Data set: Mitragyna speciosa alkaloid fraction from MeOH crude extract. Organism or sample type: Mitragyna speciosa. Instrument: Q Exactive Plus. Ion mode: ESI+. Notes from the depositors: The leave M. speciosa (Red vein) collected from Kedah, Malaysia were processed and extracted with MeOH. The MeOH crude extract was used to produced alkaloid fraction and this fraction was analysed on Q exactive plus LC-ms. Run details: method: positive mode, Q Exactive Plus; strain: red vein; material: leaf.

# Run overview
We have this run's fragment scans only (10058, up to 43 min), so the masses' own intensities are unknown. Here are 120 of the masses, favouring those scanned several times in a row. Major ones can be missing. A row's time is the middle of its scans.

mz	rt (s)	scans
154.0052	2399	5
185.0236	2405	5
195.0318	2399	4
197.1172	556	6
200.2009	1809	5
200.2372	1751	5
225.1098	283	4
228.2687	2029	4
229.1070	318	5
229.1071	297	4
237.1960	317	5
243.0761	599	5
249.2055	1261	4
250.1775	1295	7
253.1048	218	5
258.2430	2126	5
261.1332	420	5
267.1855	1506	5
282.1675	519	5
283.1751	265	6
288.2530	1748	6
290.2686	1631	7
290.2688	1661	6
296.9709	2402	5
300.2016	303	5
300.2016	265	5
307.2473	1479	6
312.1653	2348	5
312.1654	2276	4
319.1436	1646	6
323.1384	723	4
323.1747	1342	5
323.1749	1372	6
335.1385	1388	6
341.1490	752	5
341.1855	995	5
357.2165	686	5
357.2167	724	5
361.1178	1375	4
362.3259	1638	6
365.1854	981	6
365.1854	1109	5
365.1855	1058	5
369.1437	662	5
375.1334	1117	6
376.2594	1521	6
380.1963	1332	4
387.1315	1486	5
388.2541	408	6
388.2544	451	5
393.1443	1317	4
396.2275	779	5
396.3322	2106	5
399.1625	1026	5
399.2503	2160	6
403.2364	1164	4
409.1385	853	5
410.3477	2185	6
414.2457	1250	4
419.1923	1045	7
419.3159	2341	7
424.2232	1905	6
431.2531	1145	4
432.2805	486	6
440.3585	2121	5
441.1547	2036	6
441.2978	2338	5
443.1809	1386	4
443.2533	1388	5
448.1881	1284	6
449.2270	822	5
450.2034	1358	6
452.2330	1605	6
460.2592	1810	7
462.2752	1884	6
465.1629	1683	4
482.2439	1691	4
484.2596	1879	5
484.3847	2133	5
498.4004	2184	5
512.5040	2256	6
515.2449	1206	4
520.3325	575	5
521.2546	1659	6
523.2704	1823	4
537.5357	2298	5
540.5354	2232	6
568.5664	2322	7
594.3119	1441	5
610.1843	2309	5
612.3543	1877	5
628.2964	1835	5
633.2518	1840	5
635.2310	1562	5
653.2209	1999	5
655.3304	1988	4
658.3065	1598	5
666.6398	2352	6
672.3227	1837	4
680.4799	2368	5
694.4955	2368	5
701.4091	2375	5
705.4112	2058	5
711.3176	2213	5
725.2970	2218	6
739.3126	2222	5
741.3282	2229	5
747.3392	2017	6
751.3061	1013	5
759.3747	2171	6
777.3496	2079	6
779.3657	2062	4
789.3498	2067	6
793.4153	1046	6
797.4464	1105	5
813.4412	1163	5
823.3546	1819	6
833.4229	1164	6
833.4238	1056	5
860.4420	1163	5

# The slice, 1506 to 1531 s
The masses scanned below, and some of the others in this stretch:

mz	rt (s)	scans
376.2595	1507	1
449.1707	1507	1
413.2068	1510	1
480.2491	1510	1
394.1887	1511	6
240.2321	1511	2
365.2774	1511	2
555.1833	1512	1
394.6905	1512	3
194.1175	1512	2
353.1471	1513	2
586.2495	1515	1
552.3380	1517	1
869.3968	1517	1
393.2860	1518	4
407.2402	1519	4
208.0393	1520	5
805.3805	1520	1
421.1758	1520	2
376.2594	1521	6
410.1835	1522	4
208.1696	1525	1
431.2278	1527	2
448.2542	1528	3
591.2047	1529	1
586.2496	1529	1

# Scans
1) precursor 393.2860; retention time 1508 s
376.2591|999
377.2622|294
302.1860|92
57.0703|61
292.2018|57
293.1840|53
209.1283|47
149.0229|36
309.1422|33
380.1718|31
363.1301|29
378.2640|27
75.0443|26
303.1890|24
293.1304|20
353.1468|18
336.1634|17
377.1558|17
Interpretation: Tentatively CC(C)(C)C(=O)Nc1cc(NC(=O)C(C)(C)C)cc(NC(=O)C(C)(C)C)c1 (C21H33N3O3, [M+NH4]+). Class: Benzene and substituted derivatives.
Structure candidates for C21H33N3O3 [M+NH4]+, most likely first: CC(C)(C)C(=O)Nc1cc(NC(=O)C(C)(C)C)cc(NC(=O)C(C)(C)C)c1, p=0.66; N-[3,5-bis(2-methylbutanoylamino)phenyl]-2-methylbutanamide, CCC(C)C(=O)Nc1cc(NC(=O)C(C)CC)cc(NC(=O)C(C)CC)c1, p=0.05; not listed, p=0.29
Fragment ions: 57.0703 = C4H9+; 209.1283 = C11H17N2O2+; 292.2018 = C16H26N3O2+; 376.2591 = C21H34N3O3+ loss of NH3

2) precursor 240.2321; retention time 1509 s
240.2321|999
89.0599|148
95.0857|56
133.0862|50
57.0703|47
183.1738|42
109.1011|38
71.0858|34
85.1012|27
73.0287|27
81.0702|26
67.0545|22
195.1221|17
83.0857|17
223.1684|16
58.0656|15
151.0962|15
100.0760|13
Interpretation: Ion formula probably C15H30NO+.
Fragment ions: 57.0703 = C4H9+; 58.0656 = C3H8N+; 67.0545 = C5H7+; 71.0858 = C5H11+; 81.0702 = C6H9+; 83.0857 = C6H11+; 85.1012 = C6H13+; 95.0857 = C7H11+; 100.0760 = C5H10NO+; 109.1011 = C8H13+; 183.1738 = C12H23O+ loss of C3H7N; 240.2321 = C15H30NO+ (precursor)

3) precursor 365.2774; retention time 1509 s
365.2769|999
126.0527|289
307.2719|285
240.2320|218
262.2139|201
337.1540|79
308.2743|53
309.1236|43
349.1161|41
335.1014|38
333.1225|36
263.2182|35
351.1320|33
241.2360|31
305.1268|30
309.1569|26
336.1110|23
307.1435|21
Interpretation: [M+Na]+ of C19H38N2O3; probably Lauramidopropyl betaine, CCCCCCCCCCCC(=O)NCCC[N+](C)(C)CC(=O)[O-] or a near isomer. Class: Carboxylic acids and derivatives. This scan alone may not settle the call.
Fragment ions: 126.0527 = C4H9NNaO2+; 240.2320 = C15H30NO+; 262.2139 = C15H29NNaO+; 307.2719 = C17H36N2NaO+ loss of C2H2O2; 365.2769 = C19H38N2NaO3+ (precursor)

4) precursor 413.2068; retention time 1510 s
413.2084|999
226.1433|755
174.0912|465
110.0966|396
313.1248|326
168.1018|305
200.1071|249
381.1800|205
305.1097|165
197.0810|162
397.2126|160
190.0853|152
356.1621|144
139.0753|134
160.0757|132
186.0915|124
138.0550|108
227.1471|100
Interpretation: C23H29N2O5+; most likely C23H28N2O5 as [M+H]+. No structure assigned.
Fragment ions: 110.0966 = C7H12N+; 138.0550 = C7H8NO2+; 139.0753 = C8H11O2+; 160.0757 = C10H10NO+; 168.1018 = C9H14NO2+; 174.0912 = C11H12NO+; 186.0915 = C12H12NO+; 190.0853 = C11H12NO2+; 197.0810 = C10H13O4+; 200.1071 = C13H14NO+; 226.1433 = C12H20NO3+; 356.1621 = C21H24O5+•; 381.1800 = C22H25N2O4+ loss of CH4O; 413.2084 = C23H29N2O5+ (precursor)

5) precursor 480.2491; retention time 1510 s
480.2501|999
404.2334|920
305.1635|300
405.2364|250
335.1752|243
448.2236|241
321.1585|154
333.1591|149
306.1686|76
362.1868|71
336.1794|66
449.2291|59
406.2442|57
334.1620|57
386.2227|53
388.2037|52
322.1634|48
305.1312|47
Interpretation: Ion formula probably C27H34N3O5+.
Fragment ions: 305.1312 = C24H17+; 305.1635 = C20H21N2O+; 321.1585 = C20H21N2O2+; 333.1591 = C21H21N2O2+; 335.1752 = C21H23N2O2+; 362.1868 = C22H24N3O2+; 386.2227 = C25H28N3O+ loss of C2H6O4; 404.2334 = C25H30N3O2+ loss of C2H4O3; 448.2236 = C26H30N3O4+ loss of CH4O; 480.2501 = C27H34N3O5+ (precursor)

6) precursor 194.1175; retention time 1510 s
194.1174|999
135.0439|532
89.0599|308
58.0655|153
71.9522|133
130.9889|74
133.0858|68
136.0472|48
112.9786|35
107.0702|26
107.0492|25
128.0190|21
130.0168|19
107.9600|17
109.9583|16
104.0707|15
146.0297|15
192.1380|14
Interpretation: Ion formula probably C11H16NO2+. This spectrum alone may not be enough to confirm it.
Fragment ions: 58.0655 = C3H8N+; 107.0492 = C7H7O+ loss of C4H9NO; 135.0439 = C8H7O2+ loss of C3H9N; 194.1174 = C11H16NO2+ (precursor)

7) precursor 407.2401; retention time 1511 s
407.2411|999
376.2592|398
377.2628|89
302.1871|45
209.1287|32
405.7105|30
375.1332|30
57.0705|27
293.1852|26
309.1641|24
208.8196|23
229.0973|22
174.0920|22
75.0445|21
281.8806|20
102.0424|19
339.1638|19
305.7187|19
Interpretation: Fragments with one fitting formula: 75.0445 C3H7O2+, 57.0705 C4H9+.

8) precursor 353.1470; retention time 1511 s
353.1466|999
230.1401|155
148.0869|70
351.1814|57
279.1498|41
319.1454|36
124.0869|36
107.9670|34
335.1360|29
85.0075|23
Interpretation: Mass differences fit H2O to 335.1360. Fragments with one fitting formula: 148.0869 C8H10N3+.

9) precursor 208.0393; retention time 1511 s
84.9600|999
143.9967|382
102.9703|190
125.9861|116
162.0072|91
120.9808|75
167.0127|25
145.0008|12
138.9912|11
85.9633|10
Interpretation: Likely calcium adduct ion: CaC7H10N3O2+.

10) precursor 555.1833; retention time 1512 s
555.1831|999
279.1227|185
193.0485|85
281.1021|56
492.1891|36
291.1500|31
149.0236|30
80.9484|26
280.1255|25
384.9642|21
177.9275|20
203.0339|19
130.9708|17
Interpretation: Candidate ion formulas, none certain: C25H35N2O8S2+ 0.09.

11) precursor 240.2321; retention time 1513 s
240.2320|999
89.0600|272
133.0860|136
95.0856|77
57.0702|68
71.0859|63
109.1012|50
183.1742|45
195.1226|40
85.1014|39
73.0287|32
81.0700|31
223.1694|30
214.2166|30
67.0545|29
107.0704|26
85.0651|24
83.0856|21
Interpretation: Ion formula probably C15H30NO+.

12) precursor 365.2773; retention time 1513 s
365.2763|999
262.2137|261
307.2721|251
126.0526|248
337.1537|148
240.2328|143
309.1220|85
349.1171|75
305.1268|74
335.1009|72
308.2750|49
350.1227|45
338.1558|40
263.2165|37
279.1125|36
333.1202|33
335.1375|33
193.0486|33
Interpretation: [M+Na]+ of C19H38N2O3; probably Lauramidopropyl betaine, CCCCCCCCCCCC(=O)NCCC[N+](C)(C)CC(=O)[O-] or a near isomer. Class: Carboxylic acids and derivatives.
Fragment ions: 126.0526 = C4H9NNaO2+; 240.2328 = C15H30NO+; 262.2137 = C15H29NNaO+; 307.2721 = C17H36N2NaO+ loss of C2H2O2; 365.2763 = C19H38N2NaO3+ (precursor)

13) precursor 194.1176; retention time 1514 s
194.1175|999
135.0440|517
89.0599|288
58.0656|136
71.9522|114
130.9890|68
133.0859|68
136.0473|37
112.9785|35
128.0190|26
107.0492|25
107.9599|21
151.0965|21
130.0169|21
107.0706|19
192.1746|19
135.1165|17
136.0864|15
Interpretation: Ion formula probably C11H16NO2+. This spectrum alone may not be enough to confirm it.
Fragment ions: 58.0656 = C3H8N+; 107.0492 = C7H7O+ loss of C4H9NO; 135.0440 = C8H7O2+ loss of C3H9N; 194.1175 = C11H16NO2+ (precursor)

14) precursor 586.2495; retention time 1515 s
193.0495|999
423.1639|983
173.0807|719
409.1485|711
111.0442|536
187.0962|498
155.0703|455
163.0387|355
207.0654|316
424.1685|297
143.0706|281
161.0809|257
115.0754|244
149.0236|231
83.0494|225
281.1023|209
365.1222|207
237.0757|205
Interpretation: Ion formula probably C27H40NO13+.
Fragment ions: 83.0494 = C5H7O+; 111.0442 = C6H7O2+; 115.0754 = C6H11O2+; 143.0706 = C7H11O3+; 149.0236 = C8H5O3+; 155.0703 = C8H11O3+; 161.0809 = C7H13O4+; 163.0387 = C9H7O3+; 173.0807 = C8H13O4+; 187.0962 = C9H15O4+; 193.0495 = C10H9O4+; 207.0654 = C11H11O4+; 237.0757 = C12H13O5+; 281.1023 = C14H17O6+; 365.1222 = C18H21O8+; 409.1485 = C20H25O9+; 423.1639 = C21H27O9+

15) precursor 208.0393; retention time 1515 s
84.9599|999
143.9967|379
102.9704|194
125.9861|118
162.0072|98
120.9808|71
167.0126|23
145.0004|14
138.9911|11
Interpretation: Likely calcium adduct ion: CaC7H10N3O2+.

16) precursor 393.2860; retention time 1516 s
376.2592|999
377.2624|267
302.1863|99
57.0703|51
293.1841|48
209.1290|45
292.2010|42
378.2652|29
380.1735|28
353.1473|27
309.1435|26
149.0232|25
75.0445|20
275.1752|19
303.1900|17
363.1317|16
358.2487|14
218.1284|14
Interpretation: Tentatively CC(C)(C)C(=O)Nc1cc(NC(=O)C(C)(C)C)cc(NC(=O)C(C)(C)C)c1 (C21H33N3O3, [M+NH4]+). Class: Benzene and substituted derivatives.
Structure candidates for C21H33N3O3 [M+NH4]+, most likely first: CC(C)(C)C(=O)Nc1cc(NC(=O)C(C)(C)C)cc(NC(=O)C(C)(C)C)c1, p=0.66; N-[3,5-bis(2-methylbutanoylamino)phenyl]-2-methylbutanamide, CCC(C)C(=O)Nc1cc(NC(=O)C(C)CC)cc(NC(=O)C(C)CC)c1, p=0.05; not listed, p=0.29
Fragment ions: 57.0703 = C4H9+; 209.1290 = C11H17N2O2+; 292.2010 = C16H26N3O2+; 376.2592 = C21H34N3O3+ loss of NH3

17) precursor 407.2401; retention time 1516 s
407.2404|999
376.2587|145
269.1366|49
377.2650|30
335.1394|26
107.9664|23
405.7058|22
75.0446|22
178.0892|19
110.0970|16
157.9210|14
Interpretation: Fragments with one fitting formula: 110.0970 C7H12N+, 75.0446 C3H7O2+.

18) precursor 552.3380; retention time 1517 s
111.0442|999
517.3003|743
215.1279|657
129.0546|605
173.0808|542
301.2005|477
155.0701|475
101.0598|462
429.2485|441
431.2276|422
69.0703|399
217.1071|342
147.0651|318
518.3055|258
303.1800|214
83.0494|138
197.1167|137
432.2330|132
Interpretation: Ion formula probably C26H50NO11+.
Fragment ions: 69.0703 = C5H9+; 83.0494 = C5H7O+; 101.0598 = C5H9O2+; 111.0442 = C6H7O2+; 129.0546 = C6H9O3+; 147.0651 = C6H11O4+; 155.0701 = C8H11O3+; 173.0808 = C8H13O4+; 197.1167 = C11H17O3+; 215.1279 = C11H19O4+; 217.1071 = C10H17O5+; 301.2005 = C16H29O5+; 303.1800 = C15H27O6+; 517.3003 = C26H45O10+ loss of H2O + NH3

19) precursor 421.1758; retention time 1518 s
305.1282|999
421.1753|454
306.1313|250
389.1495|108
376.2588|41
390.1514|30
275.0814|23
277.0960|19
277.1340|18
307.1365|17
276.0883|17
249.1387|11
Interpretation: C24H25N2O5+; most likely C24H24N2O5 as [M+H]+. No structure assigned.
Fragment ions: 305.1282 = C19H17N2O2+; 389.1495 = C23H21N2O4+ loss of CH4O; 421.1753 = C24H25N2O5+ (precursor)

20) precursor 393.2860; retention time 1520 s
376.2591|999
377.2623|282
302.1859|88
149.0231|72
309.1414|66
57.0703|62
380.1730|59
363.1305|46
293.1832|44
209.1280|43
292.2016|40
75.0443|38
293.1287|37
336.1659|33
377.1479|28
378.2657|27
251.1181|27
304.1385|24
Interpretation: Tentatively CC(C)(C)C(=O)Nc1cc(NC(=O)C(C)(C)C)cc(NC(=O)C(C)(C)C)c1 (C21H33N3O3, [M+NH4]+). Class: Benzene and substituted derivatives.
Structure candidates for C21H33N3O3 [M+NH4]+, most likely first: CC(C)(C)C(=O)Nc1cc(NC(=O)C(C)(C)C)cc(NC(=O)C(C)(C)C)c1, p=0.63; N-[3,5-bis(2-methylbutanoylamino)phenyl]-2-methylbutanamide, CCC(C)C(=O)Nc1cc(NC(=O)C(C)CC)cc(NC(=O)C(C)CC)c1, p=0.05; not listed, p=0.32
Fragment ions: 57.0703 = C4H9+; 149.0231 = C8H5O3+; 209.1280 = C11H17N2O2+; 292.2016 = C16H26N3O2+; 376.2591 = C21H34N3O3+ loss of NH3

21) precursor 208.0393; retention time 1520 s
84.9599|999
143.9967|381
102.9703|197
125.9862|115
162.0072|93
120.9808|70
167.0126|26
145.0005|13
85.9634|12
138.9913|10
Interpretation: Likely calcium adduct ion: CaC7H10N3O2+.

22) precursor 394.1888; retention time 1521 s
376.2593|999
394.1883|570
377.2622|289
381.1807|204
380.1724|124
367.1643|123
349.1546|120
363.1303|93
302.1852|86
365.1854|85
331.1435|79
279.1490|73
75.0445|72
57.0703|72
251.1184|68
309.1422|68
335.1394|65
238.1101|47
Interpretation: Fragments with one fitting formula: 75.0445 C3H7O2+, 57.0703 C4H9+.

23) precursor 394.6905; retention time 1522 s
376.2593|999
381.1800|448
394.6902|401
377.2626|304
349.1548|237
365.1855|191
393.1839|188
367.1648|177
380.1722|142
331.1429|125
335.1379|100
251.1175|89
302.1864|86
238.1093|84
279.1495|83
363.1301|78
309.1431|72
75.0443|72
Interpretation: Fragments with one fitting formula: 75.0443 C3H7O2+.

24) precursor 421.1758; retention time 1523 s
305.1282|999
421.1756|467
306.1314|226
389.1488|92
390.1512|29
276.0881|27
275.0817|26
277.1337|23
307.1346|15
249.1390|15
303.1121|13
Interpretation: C24H25N2O5+; most likely C24H24N2O5 as [M+H]+. No structure assigned.
Fragment ions: 305.1282 = C19H17N2O2+; 389.1488 = C23H21N2O4+ loss of CH4O; 421.1756 = C24H25N2O5+ (precursor)

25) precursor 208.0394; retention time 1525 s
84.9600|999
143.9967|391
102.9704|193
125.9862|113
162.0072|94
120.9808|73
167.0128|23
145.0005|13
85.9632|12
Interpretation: Likely calcium adduct ion: CaC7H10N3O2+.

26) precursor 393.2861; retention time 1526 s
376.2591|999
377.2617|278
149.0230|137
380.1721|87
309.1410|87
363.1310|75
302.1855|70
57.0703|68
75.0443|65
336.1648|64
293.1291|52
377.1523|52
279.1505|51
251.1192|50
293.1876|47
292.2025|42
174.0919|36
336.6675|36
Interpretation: Ion formula probably C21H37N4O3+.
Fragment ions: 57.0703 = C4H9+; 75.0443 = C3H7O2+; 149.0230 = C8H5O3+; 292.2025 = C16H26N3O2+; 293.1876 = C16H25N2O3+; 376.2591 = C21H34N3O3+ loss of NH3

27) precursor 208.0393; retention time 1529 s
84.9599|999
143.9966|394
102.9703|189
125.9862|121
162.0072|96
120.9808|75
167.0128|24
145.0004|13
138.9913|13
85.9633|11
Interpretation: Likely calcium adduct ion: CaC7H10N3O2+.

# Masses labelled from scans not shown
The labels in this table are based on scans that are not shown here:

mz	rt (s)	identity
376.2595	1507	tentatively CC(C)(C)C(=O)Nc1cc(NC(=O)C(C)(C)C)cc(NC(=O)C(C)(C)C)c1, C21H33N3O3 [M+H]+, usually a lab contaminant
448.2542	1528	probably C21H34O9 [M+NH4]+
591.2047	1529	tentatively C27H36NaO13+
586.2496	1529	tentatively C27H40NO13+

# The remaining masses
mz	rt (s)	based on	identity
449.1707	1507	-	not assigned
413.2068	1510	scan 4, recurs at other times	probably C23H28N2O5 [M+H]+ (perhaps background, or a peak's tail)
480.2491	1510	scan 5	tentatively C27H34N3O5+
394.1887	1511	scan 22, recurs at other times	not assigned (perhaps background, or a peak's tail)
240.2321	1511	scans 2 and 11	tentatively C15H30NO+
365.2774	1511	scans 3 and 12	likely Lauramidopropyl betaine or an isomer, C19H38N2O3 [M+Na]+, usually a lab contaminant
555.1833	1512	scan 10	not assigned
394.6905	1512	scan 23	not assigned
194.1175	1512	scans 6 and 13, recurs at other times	tentatively C11H16NO2+ (perhaps background, or a peak's tail)
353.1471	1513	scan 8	not assigned
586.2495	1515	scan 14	tentatively C27H40NO13+
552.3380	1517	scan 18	tentatively C26H50NO11+
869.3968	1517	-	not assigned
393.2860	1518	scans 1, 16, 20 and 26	tentatively CC(C)(C)C(=O)Nc1cc(NC(=O)C(C)(C)C)cc(NC(=O)C(C)(C)C)c1, C21H33N3O3 [M+NH4]+, usually a lab contaminant
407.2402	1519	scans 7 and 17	not assigned
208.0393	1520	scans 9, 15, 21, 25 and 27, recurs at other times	probably a calcium adduct ion (perhaps background, or a peak's tail)
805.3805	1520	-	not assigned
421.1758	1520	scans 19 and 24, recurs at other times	probably C24H24N2O5 [M+H]+ (perhaps background, or a peak's tail)
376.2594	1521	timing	probably [M+H]+ of the molecule that gives 393.2860 (C21H33N3O3), usually a lab contaminant
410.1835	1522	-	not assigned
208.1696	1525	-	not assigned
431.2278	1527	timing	probably [M+H]+ of the molecule that gives 448.2542 (C21H34O9)

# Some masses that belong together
- At 1518 s, 2 masses probably come from one molecule, tentatively CC(C)(C)C(=O)Nc1cc(NC(=O)C(C)(C)C)cc(NC(=O)C(C)(C)C)c1 (C21H33N3O3), usually a lab contaminant: 393.2860 [M+NH4]+ and 376.2594 [M+H]+.
- At 1528 s, 2 masses probably come from one molecule, C21H34O9: 448.2542 [M+NH4]+ and 431.2278 [M+H]+.